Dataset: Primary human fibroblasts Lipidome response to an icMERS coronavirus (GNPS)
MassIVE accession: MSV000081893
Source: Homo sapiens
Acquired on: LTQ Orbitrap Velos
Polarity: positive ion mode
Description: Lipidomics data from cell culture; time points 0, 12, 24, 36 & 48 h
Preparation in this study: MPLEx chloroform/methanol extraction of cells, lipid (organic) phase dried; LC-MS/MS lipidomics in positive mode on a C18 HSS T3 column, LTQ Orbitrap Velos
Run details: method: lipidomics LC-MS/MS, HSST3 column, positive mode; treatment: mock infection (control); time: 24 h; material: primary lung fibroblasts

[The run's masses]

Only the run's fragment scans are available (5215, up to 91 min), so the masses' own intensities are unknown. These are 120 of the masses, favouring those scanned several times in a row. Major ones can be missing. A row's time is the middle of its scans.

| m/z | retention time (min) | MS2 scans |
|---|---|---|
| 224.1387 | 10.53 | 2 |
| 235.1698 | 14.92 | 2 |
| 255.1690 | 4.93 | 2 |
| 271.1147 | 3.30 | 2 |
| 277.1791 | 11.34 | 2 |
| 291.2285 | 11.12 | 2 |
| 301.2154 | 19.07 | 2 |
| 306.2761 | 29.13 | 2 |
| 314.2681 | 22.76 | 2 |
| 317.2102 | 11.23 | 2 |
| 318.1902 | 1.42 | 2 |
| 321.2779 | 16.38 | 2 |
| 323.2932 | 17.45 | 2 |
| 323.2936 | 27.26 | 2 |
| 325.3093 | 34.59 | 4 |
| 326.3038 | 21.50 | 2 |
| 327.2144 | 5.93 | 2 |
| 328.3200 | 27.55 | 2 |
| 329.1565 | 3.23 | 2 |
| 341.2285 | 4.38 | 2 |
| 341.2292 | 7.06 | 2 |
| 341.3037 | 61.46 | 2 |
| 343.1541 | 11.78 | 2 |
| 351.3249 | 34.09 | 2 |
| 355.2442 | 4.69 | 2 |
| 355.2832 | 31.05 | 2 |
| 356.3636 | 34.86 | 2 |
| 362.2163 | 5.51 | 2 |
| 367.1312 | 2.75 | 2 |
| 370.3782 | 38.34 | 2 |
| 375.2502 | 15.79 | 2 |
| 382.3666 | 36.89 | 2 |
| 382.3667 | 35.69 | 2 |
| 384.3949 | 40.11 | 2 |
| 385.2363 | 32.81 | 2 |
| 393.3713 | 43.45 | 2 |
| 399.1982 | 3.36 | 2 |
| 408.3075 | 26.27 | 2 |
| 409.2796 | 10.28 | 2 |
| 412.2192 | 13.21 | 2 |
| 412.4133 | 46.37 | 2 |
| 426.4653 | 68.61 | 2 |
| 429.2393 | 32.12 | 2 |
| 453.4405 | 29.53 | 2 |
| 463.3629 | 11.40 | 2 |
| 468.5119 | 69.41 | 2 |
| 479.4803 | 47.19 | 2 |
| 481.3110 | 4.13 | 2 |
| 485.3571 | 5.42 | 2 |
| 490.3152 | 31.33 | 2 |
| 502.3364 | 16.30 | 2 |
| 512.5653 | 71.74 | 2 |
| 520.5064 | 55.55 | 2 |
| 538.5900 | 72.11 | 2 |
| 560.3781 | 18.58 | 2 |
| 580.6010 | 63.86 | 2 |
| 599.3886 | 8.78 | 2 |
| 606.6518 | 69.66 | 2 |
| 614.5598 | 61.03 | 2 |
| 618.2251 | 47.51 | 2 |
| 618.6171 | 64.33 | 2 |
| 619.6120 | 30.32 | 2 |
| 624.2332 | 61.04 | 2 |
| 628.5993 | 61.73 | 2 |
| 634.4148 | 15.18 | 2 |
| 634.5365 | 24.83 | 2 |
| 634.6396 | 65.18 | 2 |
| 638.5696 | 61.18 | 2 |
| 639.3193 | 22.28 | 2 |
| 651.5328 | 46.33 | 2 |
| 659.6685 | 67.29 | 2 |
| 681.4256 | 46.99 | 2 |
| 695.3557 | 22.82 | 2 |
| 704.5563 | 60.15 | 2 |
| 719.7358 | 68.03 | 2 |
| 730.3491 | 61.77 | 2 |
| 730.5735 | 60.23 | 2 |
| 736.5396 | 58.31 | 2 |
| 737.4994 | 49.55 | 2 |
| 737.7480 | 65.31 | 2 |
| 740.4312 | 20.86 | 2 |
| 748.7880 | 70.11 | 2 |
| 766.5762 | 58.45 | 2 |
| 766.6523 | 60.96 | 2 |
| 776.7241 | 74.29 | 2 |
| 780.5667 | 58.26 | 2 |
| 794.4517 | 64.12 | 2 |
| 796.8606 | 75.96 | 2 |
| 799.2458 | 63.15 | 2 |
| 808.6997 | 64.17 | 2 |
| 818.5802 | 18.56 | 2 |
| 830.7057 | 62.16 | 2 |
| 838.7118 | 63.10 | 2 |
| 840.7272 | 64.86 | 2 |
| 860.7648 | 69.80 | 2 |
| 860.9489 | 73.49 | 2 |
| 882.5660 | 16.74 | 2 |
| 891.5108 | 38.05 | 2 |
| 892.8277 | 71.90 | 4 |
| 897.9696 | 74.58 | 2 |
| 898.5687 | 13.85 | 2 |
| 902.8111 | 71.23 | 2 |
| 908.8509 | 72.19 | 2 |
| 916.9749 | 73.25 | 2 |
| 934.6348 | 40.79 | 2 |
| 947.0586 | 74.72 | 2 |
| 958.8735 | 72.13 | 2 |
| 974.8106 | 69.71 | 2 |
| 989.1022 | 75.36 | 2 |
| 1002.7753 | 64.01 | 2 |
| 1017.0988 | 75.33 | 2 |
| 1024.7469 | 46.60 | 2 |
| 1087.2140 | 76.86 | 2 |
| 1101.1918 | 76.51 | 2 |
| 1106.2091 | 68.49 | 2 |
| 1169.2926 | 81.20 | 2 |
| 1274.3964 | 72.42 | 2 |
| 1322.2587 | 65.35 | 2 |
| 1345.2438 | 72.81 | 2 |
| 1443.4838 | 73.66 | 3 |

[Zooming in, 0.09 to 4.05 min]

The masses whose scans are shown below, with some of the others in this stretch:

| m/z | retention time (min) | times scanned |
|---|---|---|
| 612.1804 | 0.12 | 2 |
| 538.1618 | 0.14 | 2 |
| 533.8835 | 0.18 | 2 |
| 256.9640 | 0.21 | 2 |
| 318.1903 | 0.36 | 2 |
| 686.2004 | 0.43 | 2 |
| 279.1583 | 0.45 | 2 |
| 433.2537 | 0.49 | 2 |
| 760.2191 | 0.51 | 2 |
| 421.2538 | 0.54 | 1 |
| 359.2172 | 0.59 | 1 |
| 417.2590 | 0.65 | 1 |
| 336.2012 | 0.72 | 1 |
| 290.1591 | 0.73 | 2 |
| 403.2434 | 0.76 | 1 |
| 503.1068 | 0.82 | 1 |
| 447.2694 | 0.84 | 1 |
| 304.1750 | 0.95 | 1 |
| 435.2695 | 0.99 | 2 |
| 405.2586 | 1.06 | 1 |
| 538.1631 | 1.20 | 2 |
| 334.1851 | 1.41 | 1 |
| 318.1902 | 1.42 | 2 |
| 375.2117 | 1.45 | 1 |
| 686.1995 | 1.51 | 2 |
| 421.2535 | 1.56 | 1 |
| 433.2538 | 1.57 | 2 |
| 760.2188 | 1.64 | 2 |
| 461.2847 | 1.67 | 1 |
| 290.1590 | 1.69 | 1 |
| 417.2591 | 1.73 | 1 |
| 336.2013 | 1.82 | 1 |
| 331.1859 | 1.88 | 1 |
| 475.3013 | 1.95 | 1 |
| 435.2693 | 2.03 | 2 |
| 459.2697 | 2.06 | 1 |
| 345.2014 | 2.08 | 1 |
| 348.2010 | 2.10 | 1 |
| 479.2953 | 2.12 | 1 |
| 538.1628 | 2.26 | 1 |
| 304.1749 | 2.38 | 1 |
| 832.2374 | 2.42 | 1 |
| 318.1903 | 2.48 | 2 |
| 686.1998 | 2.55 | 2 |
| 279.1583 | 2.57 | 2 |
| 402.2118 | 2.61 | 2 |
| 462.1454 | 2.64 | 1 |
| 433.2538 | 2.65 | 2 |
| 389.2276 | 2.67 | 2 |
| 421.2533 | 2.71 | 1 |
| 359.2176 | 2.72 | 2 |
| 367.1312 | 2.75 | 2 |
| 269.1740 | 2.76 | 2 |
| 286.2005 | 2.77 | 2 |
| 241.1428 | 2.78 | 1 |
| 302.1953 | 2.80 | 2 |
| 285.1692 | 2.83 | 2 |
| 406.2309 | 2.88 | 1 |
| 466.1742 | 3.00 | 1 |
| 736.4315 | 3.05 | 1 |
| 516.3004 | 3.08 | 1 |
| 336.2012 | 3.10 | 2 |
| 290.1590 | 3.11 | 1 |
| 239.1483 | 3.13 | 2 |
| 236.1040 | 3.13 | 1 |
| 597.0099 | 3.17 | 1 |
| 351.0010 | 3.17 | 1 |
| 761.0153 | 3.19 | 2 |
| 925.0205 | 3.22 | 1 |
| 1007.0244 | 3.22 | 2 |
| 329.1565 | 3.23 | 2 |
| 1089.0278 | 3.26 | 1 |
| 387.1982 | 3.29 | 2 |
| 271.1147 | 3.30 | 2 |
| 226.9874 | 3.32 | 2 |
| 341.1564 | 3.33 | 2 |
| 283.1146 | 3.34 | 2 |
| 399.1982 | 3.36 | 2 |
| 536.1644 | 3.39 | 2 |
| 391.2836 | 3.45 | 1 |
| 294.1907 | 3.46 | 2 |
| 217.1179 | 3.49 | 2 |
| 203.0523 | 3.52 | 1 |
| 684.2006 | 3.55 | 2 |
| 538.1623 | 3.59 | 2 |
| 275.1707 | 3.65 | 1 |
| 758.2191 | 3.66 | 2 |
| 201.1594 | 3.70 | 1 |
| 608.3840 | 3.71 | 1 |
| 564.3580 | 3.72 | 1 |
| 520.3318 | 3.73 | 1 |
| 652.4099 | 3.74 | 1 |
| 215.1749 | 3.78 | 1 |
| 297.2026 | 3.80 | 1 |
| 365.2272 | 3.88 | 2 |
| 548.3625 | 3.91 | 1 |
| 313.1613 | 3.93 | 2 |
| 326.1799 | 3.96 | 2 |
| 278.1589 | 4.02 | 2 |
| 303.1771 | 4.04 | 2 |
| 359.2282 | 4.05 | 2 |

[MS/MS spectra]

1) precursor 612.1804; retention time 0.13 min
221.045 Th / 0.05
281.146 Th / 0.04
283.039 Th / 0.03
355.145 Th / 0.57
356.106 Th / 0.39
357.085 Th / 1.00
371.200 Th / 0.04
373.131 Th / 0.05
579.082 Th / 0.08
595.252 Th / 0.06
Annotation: Likely siloxane background ion. This scan alone may not settle the call.

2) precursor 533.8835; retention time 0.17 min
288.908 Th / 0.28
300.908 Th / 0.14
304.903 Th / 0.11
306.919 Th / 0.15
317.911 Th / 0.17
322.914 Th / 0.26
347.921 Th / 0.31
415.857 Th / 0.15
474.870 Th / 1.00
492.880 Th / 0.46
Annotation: Likely inorganic or metal-containing ion.

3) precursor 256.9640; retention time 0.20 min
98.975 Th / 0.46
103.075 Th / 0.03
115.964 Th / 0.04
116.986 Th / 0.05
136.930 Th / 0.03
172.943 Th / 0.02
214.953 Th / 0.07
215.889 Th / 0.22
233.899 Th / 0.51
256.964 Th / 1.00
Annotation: Likely inorganic or metal-containing ion.

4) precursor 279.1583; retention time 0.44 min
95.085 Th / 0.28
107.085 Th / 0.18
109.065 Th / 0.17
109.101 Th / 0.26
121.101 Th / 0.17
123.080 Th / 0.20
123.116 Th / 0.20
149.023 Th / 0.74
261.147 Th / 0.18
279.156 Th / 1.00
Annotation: Likely formula C16H22O4 ([M+H]+, ion C16H23O4+).
Assigned peaks:
  95.085 C7H11+
  107.085 C8H11+
  109.065 C7H9O+
  109.101 C8H13+
  121.101 C9H13+
  123.080 C8H11O+
  149.023 C8H5O3+
  261.147 C16H21O3+ (loss of H2O)
  279.156 C16H23O4+ (precursor)

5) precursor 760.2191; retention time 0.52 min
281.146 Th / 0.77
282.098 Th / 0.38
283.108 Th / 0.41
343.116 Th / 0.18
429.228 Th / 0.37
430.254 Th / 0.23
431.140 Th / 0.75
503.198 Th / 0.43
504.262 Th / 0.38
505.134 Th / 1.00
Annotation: Likely siloxane background ion. This scan alone may not settle the call.

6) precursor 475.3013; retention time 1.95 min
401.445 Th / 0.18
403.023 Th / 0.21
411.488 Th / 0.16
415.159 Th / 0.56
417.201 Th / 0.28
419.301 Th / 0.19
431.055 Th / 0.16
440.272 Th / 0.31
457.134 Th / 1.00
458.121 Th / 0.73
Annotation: No confident match or formula.

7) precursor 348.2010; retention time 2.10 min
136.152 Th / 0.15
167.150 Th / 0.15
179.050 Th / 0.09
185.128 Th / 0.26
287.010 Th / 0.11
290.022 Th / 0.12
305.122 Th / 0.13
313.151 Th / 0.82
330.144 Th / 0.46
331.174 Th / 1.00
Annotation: Precursor loses NH3 to 331.174.

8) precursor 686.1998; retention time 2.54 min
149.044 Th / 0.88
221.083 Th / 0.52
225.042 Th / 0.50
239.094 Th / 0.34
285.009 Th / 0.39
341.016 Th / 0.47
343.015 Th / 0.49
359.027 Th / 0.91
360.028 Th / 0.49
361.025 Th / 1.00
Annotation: Likely siloxane background ion.

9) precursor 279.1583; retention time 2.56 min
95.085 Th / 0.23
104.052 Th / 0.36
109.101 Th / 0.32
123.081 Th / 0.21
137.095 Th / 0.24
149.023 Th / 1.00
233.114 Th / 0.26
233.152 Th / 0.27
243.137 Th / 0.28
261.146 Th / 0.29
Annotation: Likely formula C16H22O4 ([M+H]+, ion C16H23O4+). Likely class: Benzene and substituted derivatives.
Assigned peaks:
  95.085 C7H11+
  109.101 C8H13+
  123.081 C8H11O+
  137.095 C9H13O+
  149.023 C8H5O3+
  233.152 C15H21O2+ (loss of CH2O2)
  243.137 C16H19O2+ (loss of 2 H2O)
Candidates for C16H22O4 [M+H]+, with the chance of each:
  Dibutyl phthalate, CCCCOC(=O)c1ccccc1C(=O)OCCCC 7%
  Diisobutyl phthalate, CC(C)COC(=O)c1ccccc1C(=O)OCC(C)C 3%
  none of these 90%

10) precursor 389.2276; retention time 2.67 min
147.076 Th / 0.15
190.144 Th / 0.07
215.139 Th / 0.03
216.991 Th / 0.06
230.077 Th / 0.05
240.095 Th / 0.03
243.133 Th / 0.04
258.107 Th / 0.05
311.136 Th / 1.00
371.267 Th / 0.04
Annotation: Formula candidates: C18H33N2O7+ 0.09. Fragments with one fitting formula: 147.076 C5H11N2O3+.

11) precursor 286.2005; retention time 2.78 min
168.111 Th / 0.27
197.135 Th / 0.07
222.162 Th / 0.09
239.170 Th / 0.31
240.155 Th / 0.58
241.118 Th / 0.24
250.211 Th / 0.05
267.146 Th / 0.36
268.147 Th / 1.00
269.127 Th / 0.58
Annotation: Ion formula probably C15H28NO4+. This scan alone may not settle the call. Some main peaks are unassigned, so the spectrum may be mixed.

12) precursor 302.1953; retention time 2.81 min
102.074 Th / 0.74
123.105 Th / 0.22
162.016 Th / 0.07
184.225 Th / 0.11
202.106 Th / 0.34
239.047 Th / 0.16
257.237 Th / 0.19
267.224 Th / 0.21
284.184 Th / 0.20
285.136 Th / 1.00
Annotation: The ion is C15H28NO5+. This scan alone may not settle the call. Some main peaks are unassigned, so the spectrum may be mixed.

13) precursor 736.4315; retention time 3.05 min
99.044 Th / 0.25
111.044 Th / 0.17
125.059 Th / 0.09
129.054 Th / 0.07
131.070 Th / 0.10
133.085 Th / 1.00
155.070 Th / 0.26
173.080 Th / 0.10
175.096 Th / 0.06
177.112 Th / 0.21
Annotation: Ion formula probably C32H66NO17+.
Assigned peaks:
  99.044 C5H7O2+
  111.044 C6H7O2+
  125.059 C7H9O2+
  129.054 C6H9O3+
  131.070 C6H11O3+
  133.085 C6H13O3+
  155.070 C8H11O3+
  173.080 C8H13O4+
  175.096 C8H15O4+
  177.112 C8H17O4+

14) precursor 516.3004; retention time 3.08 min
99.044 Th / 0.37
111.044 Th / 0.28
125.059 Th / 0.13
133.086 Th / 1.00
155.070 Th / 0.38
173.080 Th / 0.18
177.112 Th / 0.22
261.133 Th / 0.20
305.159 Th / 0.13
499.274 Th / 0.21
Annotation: Likely formula C22H42O12 ([M+NH4]+, ion C22H46NO12+).
Assigned peaks:
  99.044 C5H7O2+
  111.044 C6H7O2+
  125.059 C7H9O2+
  133.086 C6H13O3+
  155.070 C8H11O3+
  173.080 C8H13O4+
  177.112 C8H17O4+
  261.133 C12H21O6+
  499.274 C22H43O12+ (loss of NH3)
Candidates for C22H42O12 [M+NH4]+, with the chance of each:
  OCCOCCOCCOCCOC1COC2C(OCCOCCOCCOCCO)COC12 11%
  O=C(CCCCC(=O)OCCOCCOCCOCCO)OCCOCCOCCOCCO 5%
  none of these 84%

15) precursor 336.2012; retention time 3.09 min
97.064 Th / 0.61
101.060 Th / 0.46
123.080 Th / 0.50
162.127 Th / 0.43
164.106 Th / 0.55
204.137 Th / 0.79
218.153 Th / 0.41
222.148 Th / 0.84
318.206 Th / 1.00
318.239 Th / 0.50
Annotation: Ion formula probably C15H30NO7+. Another ion of the same compound would help confirm this.
Assigned peaks:
  97.064 C6H9O+
  101.060 C5H9O2+
  123.080 C8H11O+
  162.127 C11H16N+
  164.106 C10H14NO+
  204.137 C13H18NO+
  218.153 C14H20NO+
  222.148 C13H20NO2+

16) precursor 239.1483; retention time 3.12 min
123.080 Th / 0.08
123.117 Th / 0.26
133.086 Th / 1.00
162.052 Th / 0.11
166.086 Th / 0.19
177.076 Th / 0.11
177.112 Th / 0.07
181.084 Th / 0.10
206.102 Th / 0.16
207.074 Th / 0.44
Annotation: [M+H]+ of C10H22O6; probably pentaethylene glycol, OCCOCCOCCOCCOCCO or a near isomer.
Assigned peaks:
  123.080 C8H11O+
  123.117 C9H15+
  133.086 C6H13O3+
  177.076 C7H13O5+
  177.112 C8H17O4+ (loss of C2H6O2)
Candidates for C10H22O6 [M+H]+, with the chance of each:
  pentaethylene glycol, OCCOCCOCCOCCOCCO 47%
  none of these 53%

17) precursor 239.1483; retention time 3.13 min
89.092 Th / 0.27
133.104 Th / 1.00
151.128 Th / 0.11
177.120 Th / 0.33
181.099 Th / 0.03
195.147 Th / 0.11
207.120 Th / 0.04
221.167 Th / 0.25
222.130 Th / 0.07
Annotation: Ion formula probably C10H23O6+. This scan alone may not settle the call. Some main peaks are unassigned, so the spectrum may be mixed.

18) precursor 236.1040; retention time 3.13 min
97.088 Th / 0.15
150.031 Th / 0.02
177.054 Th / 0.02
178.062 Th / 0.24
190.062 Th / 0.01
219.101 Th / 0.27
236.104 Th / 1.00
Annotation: Formula candidates: C14H15NNaO+ 0.12; C9H19NO4P+ 0.10.

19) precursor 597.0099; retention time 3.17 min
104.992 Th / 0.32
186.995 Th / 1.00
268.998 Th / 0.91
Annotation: Probably not a sample metabolite as such: salt cluster ion, C14H21O14Na8+.

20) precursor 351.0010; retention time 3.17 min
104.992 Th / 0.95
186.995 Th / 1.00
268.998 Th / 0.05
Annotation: Probably not a sample metabolite as such: salt cluster ion, C8H12O8Na5+.

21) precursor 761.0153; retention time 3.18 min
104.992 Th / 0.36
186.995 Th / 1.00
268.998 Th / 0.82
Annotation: Probably not a sample metabolite as such: salt cluster ion, C18H27O18Na10+.

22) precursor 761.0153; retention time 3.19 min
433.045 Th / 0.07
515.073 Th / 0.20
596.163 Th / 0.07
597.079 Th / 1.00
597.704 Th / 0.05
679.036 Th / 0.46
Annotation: Probably not a sample metabolite as such: salt cluster ion, C18H27O18Na10+. This scan alone may not settle the call.

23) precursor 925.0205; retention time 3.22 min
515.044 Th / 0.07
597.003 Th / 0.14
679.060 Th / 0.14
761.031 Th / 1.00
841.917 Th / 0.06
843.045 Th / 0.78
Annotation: Probably not a sample metabolite as such: salt cluster ion, C22H33O22Na12+. This scan alone may not settle the call.

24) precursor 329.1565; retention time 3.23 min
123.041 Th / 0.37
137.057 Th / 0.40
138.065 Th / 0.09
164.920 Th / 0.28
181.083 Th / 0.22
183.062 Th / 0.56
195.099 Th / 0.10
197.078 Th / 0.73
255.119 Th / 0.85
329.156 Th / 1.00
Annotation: Likely formula C14H26O7 ([M+Na]+, ion C14H26NaO7+). This scan alone may not settle the call.
Assigned peaks:
  123.041 C5H8NaO2+
  137.057 C6H10NaO2+
  181.083 C8H14NaO3+
  183.062 C7H12NaO4+
  195.099 C9H16NaO3+
  197.078 C8H14NaO4+
  255.119 C11H20NaO5+ (loss of C3H6O2)
  329.156 C14H26NaO7+ (precursor)

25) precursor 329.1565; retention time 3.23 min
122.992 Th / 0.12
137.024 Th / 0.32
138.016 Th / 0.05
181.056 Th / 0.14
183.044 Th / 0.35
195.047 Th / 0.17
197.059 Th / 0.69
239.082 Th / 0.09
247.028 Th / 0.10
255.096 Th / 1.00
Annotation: Ion formula probably C14H26NaO7+. This scan alone may not settle the call. Some main peaks are unassigned, so the spectrum may be mixed.

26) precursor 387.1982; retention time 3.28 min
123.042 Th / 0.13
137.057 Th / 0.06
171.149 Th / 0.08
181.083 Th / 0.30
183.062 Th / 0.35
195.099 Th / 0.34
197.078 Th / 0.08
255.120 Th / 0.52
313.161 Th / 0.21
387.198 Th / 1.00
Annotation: Likely formula C17H32O8 ([M+Na]+, ion C17H32NaO8+).
Assigned peaks:
  123.042 C5H8NaO2+
  137.057 C6H10NaO2+
  181.083 C8H14NaO3+
  183.062 C7H12NaO4+
  195.099 C9H16NaO3+
  197.078 C8H14NaO4+
  255.120 C11H20NaO5+
  313.161 C14H26NaO6+ (loss of C3H6O2)
  387.198 C17H32NaO8+ (precursor)

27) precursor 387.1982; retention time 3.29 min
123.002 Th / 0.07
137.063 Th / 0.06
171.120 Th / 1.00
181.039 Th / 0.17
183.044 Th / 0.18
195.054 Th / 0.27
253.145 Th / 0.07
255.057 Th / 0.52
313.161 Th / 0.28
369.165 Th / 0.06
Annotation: Ion formula probably C17H32NaO8+. This scan alone may not settle the call. Some main peaks are unassigned, so the spectrum may be mixed.

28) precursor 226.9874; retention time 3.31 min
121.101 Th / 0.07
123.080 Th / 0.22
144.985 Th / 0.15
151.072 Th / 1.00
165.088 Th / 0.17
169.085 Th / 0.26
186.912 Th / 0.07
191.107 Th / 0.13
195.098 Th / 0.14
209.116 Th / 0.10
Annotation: Probably not a sample metabolite as such: salt cluster ion, C4H7O5Na4+. This scan alone may not settle the call.

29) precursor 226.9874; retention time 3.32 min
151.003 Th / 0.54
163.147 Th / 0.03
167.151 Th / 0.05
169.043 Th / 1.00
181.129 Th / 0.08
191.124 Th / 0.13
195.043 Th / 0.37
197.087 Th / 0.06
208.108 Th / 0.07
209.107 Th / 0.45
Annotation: Probably not a sample metabolite as such: salt cluster ion, C4H7O5Na4+. This scan alone may not settle the call.

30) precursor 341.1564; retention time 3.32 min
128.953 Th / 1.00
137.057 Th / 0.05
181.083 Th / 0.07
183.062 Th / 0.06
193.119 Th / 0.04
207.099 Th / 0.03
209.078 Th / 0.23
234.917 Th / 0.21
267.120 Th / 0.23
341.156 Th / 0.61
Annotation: Ion formula probably C15H26NaO7+. The call may need more than this one scan. Some main peaks are unassigned, so the spectrum may be mixed.

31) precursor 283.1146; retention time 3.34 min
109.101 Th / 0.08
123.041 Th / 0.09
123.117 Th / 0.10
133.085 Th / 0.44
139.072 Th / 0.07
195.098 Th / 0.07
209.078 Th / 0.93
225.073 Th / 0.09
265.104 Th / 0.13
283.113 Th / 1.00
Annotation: Likely formula C12H20O6 ([M+Na]+, ion C12H20NaO6+).
Assigned peaks:
  109.101 C8H13+
  123.041 C5H8NaO2+
  123.117 C9H15+
  133.085 C6H13O3+
  139.072 C6H12NaO2+
  209.078 C9H14NaO4+ (loss of C3H6O2)
  225.073 C9H14NaO5+ (loss of C3H6O)
  265.104 C12H18NaO5+ (loss of H2O)
  283.113 C12H20NaO6+ (precursor)
Candidates for C12H20O6 [M+Na]+, with the chance of each:
  1,2,3-tripropanoylglycerol, CCC(=O)OCC(COC(=O)CC)OC(=O)CC 4%
  CC1(C)OCC(C2OC3OC(C)(C)OC3C2O)O1 4%
  CC1(C)OCC(C2OC(O)C3OC(C)(C)OC32)O1 3%
  none of these 89%

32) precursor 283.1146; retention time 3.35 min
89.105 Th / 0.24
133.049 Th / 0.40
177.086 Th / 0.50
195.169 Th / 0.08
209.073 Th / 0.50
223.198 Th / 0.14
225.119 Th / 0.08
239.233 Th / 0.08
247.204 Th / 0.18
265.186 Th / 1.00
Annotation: The ion is C12H20NaO6+. This scan alone may not settle the call. Some main peaks are unassigned, so the spectrum may be mixed.

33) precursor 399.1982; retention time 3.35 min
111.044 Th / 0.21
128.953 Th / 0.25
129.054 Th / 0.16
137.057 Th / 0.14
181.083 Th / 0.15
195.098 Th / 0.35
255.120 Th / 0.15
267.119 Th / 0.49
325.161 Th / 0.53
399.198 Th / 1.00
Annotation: Ion formula probably C18H32NaO8+.
Assigned peaks:
  111.044 C6H7O2+
  129.054 C6H9O3+
  137.057 C6H10NaO2+
  181.083 C8H14NaO3+
  195.098 C9H16NaO3+
  255.120 C11H20NaO5+
  267.119 C12H20NaO5+
  325.161 C15H26NaO6+ (loss of C3H6O2)
  399.198 C18H32NaO8+ (precursor)

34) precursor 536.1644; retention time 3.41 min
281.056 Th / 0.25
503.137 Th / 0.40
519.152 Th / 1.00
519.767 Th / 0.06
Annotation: Likely siloxane background ion. This scan alone may not settle the call.

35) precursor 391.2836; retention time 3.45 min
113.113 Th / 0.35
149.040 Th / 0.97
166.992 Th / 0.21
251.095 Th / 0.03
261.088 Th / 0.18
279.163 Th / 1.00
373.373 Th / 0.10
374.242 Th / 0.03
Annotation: Ion formula probably C24H39O4+. This scan alone may not settle the call. Some main peaks are unassigned, so the spectrum may be mixed.

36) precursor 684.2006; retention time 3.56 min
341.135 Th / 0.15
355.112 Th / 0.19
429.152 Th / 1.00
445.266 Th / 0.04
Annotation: Likely siloxane background ion. This scan alone may not settle the call.

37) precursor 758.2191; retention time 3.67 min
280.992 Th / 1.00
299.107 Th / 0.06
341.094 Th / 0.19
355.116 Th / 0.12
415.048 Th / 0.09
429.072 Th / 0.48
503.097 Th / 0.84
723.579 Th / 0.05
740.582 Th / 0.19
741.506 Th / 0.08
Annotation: Likely siloxane background ion. This scan alone may not settle the call.

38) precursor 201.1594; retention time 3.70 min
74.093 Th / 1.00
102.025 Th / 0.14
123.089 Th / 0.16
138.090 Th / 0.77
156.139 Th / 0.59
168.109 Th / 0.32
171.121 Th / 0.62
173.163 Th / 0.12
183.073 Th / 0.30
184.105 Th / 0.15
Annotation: Ion formula probably C10H21N2O2+. This scan alone may not settle the call. Some main peaks are unassigned, so the spectrum may be mixed.

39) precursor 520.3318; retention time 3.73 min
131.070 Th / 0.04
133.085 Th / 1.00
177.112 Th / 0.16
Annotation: Likely undecaethylene glycol, OCCOCCOCCOCCOCCOCCOCCOCCOCCOCCOCCO (C22H46O12, [M+NH4]+). Likely class: Organooxygen compounds.
Assigned peaks:
  133.085 C6H13O3+
  177.112 C8H17O4+
Candidates for C22H46O12 [M+NH4]+, with the chance of each:
  undecaethylene glycol, OCCOCCOCCOCCOCCOCCOCCOCCOCCOCCOCCO 87%
  none of these 13%

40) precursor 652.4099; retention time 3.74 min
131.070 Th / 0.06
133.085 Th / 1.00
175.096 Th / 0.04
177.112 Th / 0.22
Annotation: Likely HO-PEG14-OH, OCCOCCOCCOCCOCCOCCOCCOCCOCCOCCOCCOCCOCCOCCO (C28H58O15, [M+NH4]+). Likely class: Organooxygen compounds.
Assigned peaks:
  131.070 C6H11O3+
  133.085 C6H13O3+
  175.096 C8H15O4+
  177.112 C8H17O4+
Candidates for C28H58O15 [M+NH4]+, with the chance of each:
  HO-PEG14-OH, OCCOCCOCCOCCOCCOCCOCCOCCOCCOCCOCCOCCOCCOCCO 82%
  none of these 18%

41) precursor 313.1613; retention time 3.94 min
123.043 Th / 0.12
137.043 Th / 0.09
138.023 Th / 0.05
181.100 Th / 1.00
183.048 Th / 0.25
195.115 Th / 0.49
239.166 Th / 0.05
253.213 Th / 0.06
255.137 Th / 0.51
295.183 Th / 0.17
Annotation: Ion formula probably C14H26NaO6+. This scan alone may not settle the call.

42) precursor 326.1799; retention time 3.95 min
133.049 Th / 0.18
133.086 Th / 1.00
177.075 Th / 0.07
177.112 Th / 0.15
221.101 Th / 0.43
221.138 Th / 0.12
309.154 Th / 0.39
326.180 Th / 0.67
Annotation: Tentatively 1,3,6,9,12,15,18-heptaoxacycloicosan-2-one, O=C1OCCOCCOCCOCCOCCOCCO1 (C13H24O8, [M+NH4]+).
Assigned peaks:
  133.049 C5H9O4+
  133.086 C6H13O3+
  177.075 C7H13O5+
  177.112 C8H17O4+
  221.101 C9H17O6+
  221.138 C10H21O5+
  309.154 C13H25O8+ (loss of NH3)
  326.180 C13H28NO8+ (precursor)
Candidates for C13H24O8 [M+NH4]+, with the chance of each:
  1,3,6,9,12,15,18-heptaoxacycloicosan-2-one, O=C1OCCOCCOCCOCCOCCOCCO1 70%
  1,4,7,10,13,16-hexaoxacyclooctadecane-2-carboxylic acid, O=C(O)C1COCCOCCOCCOCCOCCO1 5%
  none of these 25%

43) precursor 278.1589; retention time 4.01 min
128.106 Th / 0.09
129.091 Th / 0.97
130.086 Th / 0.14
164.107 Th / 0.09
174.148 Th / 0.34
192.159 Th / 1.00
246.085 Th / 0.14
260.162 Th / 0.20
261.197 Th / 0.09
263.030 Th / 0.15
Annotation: Ion formula probably C12H24NO6+. Another ion of the same compound would help confirm this.
Assigned peaks:
  128.106 C7H14NO+
  129.091 C7H13O2+
  130.086 C6H12NO2+
  164.107 C10H14NO+
  174.148 C9H20NO2+
  192.159 C9H22NO3+ (loss of C3H2O3)

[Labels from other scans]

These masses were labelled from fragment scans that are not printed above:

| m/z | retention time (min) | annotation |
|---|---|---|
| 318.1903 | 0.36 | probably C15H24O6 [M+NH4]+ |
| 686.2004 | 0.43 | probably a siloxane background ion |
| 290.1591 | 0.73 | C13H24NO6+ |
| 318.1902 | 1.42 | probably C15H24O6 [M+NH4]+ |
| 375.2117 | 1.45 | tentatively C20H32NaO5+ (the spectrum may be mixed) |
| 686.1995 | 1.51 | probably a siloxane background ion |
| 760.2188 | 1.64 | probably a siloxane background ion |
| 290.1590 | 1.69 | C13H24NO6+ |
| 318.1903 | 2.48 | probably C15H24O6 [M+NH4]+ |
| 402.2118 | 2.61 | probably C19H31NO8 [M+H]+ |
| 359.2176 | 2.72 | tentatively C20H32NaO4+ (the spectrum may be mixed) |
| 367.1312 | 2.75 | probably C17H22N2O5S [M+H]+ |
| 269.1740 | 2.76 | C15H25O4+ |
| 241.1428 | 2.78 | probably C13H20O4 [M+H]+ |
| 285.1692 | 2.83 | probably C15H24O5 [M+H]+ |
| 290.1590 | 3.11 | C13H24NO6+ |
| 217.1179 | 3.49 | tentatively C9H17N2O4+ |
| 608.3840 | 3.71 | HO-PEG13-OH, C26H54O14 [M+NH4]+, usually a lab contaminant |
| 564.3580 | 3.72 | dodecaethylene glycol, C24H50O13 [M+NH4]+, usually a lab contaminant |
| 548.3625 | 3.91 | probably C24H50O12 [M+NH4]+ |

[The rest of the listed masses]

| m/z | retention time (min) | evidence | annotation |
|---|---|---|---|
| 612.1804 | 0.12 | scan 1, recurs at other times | probably a siloxane background ion (perhaps background, or a peak's tail) |
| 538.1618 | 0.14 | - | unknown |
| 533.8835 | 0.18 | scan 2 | probably an inorganic or metal-containing ion |
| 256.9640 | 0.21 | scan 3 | probably an inorganic or metal-containing ion |
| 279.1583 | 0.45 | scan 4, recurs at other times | probably C16H22O4 [M+H]+ (perhaps background, or a peak's tail) |
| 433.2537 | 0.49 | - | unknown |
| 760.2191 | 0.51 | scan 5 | probably a siloxane background ion |
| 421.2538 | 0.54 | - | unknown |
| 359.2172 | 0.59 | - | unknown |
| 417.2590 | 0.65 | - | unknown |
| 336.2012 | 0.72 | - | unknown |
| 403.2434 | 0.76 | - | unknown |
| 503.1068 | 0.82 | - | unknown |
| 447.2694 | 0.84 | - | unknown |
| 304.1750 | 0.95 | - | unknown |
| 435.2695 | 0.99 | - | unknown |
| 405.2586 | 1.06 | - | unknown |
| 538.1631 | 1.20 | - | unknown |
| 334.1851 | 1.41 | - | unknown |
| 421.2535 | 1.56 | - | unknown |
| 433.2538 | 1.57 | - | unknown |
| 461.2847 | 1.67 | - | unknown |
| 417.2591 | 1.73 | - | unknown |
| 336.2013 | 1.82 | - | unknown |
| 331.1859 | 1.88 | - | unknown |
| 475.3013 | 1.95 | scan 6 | unknown |
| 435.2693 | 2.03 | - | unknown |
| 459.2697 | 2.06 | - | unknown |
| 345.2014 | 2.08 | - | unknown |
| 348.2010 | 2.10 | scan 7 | unknown |
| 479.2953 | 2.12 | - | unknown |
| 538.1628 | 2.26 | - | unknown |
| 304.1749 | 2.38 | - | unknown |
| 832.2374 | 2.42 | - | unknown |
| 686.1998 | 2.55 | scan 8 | probably a siloxane background ion |
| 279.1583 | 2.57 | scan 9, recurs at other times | probably C16H22O4 [M+H]+ (perhaps background, or a peak's tail) |
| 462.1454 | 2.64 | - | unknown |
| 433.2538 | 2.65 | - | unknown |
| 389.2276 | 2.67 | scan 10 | unknown |
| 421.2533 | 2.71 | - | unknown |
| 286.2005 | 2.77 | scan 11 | tentatively C15H28NO4+ (the spectrum may be mixed) |
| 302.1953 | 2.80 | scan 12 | probably C15H28NO5+ (the spectrum may be mixed) |
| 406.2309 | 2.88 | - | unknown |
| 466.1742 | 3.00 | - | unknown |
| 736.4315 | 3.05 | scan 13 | tentatively C32H66NO17+ |
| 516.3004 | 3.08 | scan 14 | probably C22H42O12 [M+NH4]+ |
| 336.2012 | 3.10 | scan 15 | tentatively C15H30NO7+ |
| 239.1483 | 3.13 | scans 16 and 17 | likely pentaethylene glycol or an isomer, C10H22O6 [M+H]+, usually a lab contaminant |
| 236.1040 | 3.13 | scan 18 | unknown |
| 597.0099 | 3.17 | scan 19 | probably a salt cluster ion |
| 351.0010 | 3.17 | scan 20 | probably a salt cluster ion |
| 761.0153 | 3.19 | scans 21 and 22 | probably a salt cluster ion |
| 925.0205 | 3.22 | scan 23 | probably a salt cluster ion |
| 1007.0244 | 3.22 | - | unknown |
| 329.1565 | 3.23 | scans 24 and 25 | probably C14H26O7 [M+Na]+ |
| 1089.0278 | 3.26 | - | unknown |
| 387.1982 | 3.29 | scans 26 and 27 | probably C17H32O8 [M+Na]+ |
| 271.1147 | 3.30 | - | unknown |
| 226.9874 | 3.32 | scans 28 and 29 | probably a salt cluster ion |
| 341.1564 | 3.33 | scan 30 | tentatively C15H26NaO7+ (the spectrum may be mixed) |
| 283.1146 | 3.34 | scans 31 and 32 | probably C12H20O6 [M+Na]+ |
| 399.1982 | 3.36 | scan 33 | tentatively C18H32NaO8+ |
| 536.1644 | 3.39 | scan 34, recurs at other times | probably a siloxane background ion (perhaps background, or a peak's tail) |
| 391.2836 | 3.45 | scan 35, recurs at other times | tentatively C24H39O4+ (the spectrum may be mixed) (perhaps background, or a peak's tail) |
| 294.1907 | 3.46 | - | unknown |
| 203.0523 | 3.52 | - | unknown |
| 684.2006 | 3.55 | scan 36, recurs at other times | probably a siloxane background ion (perhaps background, or a peak's tail) |
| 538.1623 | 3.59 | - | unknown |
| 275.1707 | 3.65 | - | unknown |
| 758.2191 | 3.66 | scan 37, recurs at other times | probably a siloxane background ion (perhaps background, or a peak's tail) |
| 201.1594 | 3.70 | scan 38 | tentatively C10H21N2O2+ (the spectrum may be mixed) |
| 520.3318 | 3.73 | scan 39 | likely undecaethylene glycol, C22H46O12 [M+NH4]+, usually a lab contaminant |
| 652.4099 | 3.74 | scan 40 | likely HO-PEG14-OH, C28H58O15 [M+NH4]+, usually a lab contaminant |
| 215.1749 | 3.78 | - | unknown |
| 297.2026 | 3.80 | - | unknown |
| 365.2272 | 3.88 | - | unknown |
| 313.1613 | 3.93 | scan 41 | tentatively C14H26NaO6+ |
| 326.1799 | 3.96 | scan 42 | tentatively 1,3,6,9,12,15,18-heptaoxacycloicosan-2-one, C13H24O8 [M+NH4]+, usually a lab contaminant |
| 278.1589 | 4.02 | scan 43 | tentatively C12H24NO6+ |
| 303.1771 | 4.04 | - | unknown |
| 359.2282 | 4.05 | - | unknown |